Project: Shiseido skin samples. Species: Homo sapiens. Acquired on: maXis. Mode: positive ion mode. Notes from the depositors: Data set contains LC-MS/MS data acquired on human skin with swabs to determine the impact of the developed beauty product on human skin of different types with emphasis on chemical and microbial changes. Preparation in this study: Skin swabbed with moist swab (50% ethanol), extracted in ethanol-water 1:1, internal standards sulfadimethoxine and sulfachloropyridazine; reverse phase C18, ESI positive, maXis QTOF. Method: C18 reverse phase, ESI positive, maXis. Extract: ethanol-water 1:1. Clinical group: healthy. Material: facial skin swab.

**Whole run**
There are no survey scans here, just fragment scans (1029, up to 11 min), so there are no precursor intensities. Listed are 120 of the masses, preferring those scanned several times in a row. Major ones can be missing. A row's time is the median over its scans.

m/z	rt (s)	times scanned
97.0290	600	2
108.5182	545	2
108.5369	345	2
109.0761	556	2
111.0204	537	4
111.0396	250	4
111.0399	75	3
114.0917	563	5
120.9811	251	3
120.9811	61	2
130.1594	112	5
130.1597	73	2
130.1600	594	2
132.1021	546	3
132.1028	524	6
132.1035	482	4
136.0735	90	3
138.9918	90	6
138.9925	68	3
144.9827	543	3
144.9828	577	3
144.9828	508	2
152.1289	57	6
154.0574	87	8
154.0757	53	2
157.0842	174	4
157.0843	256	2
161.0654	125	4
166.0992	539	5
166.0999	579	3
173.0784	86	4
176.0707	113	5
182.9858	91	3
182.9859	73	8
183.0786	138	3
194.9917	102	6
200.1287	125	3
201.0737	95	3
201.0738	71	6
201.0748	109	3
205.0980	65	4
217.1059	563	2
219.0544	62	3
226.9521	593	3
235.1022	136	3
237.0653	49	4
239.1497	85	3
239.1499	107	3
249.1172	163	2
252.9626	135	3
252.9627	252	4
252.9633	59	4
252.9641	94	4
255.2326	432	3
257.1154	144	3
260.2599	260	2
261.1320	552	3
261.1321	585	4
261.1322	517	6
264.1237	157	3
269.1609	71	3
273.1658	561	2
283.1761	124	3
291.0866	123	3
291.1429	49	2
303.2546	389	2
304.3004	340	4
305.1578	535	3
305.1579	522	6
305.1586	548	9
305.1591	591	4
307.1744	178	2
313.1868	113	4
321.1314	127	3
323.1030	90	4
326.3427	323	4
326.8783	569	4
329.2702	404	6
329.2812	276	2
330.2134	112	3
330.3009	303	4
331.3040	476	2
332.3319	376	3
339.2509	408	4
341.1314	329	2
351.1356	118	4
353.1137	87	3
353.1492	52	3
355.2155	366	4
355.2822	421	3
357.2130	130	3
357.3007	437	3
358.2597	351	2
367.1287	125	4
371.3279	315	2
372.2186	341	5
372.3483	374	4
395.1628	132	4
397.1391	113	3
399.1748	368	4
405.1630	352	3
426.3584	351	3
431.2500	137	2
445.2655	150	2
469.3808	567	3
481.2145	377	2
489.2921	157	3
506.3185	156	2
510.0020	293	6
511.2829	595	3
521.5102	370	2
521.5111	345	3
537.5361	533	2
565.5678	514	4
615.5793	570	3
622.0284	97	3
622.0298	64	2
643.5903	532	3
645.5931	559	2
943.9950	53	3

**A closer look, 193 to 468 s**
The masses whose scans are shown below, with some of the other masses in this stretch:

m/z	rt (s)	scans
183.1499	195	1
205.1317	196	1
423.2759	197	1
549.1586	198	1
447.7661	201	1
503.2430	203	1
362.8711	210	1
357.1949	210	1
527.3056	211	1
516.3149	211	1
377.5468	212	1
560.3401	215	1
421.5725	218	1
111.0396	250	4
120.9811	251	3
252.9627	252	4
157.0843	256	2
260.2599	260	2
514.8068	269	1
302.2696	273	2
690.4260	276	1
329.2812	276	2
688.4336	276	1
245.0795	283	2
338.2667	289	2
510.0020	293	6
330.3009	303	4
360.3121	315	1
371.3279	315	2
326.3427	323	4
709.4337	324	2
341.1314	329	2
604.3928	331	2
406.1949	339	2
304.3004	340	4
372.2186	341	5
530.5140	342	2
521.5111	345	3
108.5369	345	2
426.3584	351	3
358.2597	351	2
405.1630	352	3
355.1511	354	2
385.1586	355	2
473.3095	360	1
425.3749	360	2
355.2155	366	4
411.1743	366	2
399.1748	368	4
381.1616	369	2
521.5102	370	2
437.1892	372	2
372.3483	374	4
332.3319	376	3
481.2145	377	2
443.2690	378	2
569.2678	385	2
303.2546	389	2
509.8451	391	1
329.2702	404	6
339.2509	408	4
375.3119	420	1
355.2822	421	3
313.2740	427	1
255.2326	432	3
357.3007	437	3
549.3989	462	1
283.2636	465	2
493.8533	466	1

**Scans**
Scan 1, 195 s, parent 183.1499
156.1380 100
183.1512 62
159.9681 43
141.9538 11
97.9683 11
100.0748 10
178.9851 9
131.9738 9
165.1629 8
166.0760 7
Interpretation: C10H19N2O+; most likely C10H18N2O as [M+H]+. No structure assigned.
Peaks:
100.0748 C5H10NO+ (loss of C5H9N)
156.1380 C9H18NO+ (loss of HCN)
183.1512 C10H19N2O+ precursor

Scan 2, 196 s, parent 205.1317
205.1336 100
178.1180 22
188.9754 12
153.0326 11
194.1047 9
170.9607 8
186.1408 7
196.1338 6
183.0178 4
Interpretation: Appears at about the same time as scan 1, and the two masses fit one molecule, C10H18N2O, as [M+H]+ there and [M+Na]+ here. So this ion is probably C10H18N2NaO+.

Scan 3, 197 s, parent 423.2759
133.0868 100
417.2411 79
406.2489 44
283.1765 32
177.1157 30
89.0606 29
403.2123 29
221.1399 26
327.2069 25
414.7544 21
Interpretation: Mass differences fit NH3 to 406.2489. Small ions: 89.0606 C4H9O2+. Possible markers: 89.0606 (polyethylene glycol unit).

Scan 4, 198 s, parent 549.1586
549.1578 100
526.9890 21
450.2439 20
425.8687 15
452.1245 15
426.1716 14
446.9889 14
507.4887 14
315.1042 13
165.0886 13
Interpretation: Tentative composition C24H30NaO13+. Another ion of the same compound would help confirm this.

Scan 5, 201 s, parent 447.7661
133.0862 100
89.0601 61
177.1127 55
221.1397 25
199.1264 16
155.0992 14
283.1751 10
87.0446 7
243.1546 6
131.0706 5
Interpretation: Small ions: 89.0601 C4H9O2+, 87.0446 C4H7O2+. Possible markers: 89.0601 (polyethylene glycol unit).

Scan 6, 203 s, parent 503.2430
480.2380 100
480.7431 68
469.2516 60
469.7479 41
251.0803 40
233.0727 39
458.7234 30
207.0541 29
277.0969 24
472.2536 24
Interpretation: Mass differences fit H2S to 469.2516.

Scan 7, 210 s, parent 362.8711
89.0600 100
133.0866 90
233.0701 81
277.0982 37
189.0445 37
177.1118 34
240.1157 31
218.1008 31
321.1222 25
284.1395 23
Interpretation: Small ions: 89.0600 C4H9O2+. Possible markers: 89.0600 (polyethylene glycol unit).

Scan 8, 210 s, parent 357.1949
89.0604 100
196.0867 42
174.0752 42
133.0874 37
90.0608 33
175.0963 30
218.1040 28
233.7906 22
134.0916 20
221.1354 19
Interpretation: Small ions: 89.0604 C4H9O2+. Possible markers: 89.0604 (polyethylene glycol unit). Formula candidates: C17H30N2O4P+ 0.14.

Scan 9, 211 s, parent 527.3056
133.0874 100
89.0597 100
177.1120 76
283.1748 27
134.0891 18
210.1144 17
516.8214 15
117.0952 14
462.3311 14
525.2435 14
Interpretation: Tentative composition C24H47O12+.
Chance of each structure for C24H46O12 [M+H]+:
C#COCCOCCOCCOCCOCCOCCOCCOCCOCCOCCOCCO 0.14
other 0.86
Peaks:
89.0597 C4H9O2+
133.0874 C6H13O3+
177.1120 C8H17O4+
283.1748 C12H27O7+

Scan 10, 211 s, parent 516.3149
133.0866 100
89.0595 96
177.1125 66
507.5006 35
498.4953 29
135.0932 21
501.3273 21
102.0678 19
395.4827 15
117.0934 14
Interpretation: Small ions: 89.0595 C4H9O2+. Possible markers: 89.0595 (polyethylene glycol unit).

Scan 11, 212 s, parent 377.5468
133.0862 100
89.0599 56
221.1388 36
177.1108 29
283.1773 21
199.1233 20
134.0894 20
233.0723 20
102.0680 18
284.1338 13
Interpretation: Small ions: 89.0599 C4H9O2+. Possible markers: 89.0599 (polyethylene glycol unit).

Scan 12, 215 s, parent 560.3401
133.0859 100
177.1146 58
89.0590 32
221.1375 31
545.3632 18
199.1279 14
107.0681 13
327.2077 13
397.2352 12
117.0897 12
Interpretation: Small ions: 89.0590 C4H9O2+. Possible markers: 89.0590 (polyethylene glycol unit).

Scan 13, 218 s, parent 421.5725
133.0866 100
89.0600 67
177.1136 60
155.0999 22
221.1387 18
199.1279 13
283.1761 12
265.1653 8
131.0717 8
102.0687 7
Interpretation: Small ions: 89.0600 C4H9O2+. Possible markers: 89.0600 (polyethylene glycol unit).

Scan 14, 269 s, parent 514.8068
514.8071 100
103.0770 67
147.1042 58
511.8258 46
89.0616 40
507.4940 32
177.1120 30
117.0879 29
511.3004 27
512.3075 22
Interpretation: Small ions: 103.0770 C5H11O2+, 89.0616 C4H9O2+. Possible markers: 89.0616 (polyethylene glycol unit).

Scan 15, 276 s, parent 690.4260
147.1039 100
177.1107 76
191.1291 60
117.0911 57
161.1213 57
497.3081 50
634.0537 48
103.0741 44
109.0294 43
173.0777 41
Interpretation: Unknown.

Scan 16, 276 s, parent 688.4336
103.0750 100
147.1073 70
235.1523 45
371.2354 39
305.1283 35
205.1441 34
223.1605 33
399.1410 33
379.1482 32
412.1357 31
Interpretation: Not annotated.

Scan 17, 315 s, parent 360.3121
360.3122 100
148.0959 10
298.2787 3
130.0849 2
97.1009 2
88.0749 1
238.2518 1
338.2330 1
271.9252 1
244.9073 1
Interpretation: Formula candidates: C20H42NO4+ 0.50. Assuming C20H42NO4+: assigned product ions: 238.2518 C16H32N+, 97.1009 C7H13+.

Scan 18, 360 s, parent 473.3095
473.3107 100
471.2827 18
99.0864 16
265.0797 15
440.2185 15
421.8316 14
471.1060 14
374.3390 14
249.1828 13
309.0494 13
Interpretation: Unknown.

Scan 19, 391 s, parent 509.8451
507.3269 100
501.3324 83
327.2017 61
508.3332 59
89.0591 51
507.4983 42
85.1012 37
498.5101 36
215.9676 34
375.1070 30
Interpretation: Small ions: 89.0591 C4H9O2+, 85.1012 C6H13+. Possible markers: 89.0591 (polyethylene glycol unit).

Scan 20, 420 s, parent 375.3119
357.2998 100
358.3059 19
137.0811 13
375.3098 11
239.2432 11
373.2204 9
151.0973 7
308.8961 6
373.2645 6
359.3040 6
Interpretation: Tentative composition C21H43O5+.
Chance of each structure for C21H42O5 [M+H]+:
[2-hydroxy-3-(2-hydroxyethoxy)propyl] hexadecanoate, CCCCCCCCCCCCCCCC(=O)OCC(O)COCCO 0.15
other 0.85
Peaks:
137.0811 C5H13O4+
151.0973 C6H15O4+
357.2998 C21H41O4+ (loss of H2O)
375.3098 C21H43O5+ precursor

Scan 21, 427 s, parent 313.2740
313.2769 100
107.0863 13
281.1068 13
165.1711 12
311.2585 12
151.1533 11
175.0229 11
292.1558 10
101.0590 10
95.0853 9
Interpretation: Tentative composition C19H37O3+. Another ion of the same compound would help confirm this.

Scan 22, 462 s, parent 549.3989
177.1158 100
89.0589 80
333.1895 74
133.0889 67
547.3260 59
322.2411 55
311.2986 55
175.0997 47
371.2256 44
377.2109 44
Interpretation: Small ions: 89.0589 C4H9O2+. Possible markers: 89.0589 (polyethylene glycol unit).

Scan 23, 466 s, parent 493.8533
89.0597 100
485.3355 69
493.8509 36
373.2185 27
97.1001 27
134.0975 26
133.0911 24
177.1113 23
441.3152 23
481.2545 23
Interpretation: Small ions: 97.1001 C7H13+, 89.0597 C4H9O2+. Possible markers: 89.0597 (polyethylene glycol unit).

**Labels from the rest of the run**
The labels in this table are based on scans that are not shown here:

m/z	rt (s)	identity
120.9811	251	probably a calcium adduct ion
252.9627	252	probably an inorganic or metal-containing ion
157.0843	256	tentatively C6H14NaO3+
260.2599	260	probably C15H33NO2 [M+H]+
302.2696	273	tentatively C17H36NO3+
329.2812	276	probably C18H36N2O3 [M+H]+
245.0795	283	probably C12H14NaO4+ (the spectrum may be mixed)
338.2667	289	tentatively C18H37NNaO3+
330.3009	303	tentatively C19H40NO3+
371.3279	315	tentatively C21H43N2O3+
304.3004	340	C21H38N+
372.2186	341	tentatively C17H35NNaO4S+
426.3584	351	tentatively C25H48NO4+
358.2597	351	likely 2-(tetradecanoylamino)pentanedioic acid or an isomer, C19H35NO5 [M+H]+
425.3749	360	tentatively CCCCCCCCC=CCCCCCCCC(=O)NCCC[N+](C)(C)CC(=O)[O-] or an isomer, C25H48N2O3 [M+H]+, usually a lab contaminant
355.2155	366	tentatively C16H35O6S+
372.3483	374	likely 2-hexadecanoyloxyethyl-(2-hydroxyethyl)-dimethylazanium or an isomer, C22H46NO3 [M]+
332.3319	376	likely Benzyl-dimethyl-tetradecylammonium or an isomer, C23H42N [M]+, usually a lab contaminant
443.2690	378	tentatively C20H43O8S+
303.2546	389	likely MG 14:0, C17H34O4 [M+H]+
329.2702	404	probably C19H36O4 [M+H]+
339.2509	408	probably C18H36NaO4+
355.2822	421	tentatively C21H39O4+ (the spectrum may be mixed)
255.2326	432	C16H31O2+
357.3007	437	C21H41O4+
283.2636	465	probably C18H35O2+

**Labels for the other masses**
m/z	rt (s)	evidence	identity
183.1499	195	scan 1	probably C10H18N2O [M+H]+
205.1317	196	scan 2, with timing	probably [M+Na]+ of the molecule that gives 183.1499 (C10H18N2O)
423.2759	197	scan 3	unassigned
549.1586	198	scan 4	tentatively C24H30NaO13+
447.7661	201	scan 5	unassigned
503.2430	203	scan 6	unassigned
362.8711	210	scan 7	unassigned
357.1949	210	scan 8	unassigned
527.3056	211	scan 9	tentatively C24H47O12+
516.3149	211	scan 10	unassigned
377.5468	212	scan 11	unassigned
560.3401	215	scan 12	unassigned
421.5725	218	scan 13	unassigned
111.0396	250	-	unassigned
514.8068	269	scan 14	unassigned
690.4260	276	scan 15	unassigned
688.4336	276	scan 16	unassigned
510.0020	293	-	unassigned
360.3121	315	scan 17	unassigned
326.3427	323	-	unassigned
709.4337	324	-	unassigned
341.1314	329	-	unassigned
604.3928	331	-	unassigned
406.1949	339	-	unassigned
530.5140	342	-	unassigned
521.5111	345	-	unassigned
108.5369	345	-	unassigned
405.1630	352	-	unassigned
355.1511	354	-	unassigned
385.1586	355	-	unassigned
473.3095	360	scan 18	unassigned
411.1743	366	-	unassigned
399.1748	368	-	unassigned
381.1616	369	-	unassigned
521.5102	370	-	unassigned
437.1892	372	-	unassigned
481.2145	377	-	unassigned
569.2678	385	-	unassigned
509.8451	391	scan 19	unassigned
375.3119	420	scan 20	tentatively C21H43O5+
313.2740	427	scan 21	tentatively C19H37O3+
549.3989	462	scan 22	unassigned
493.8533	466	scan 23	unassigned

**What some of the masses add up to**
- At 195 s, 2 masses probably come from one molecule, C10H18N2O: 183.1499 [M+H]+ and 205.1317 [M+Na]+.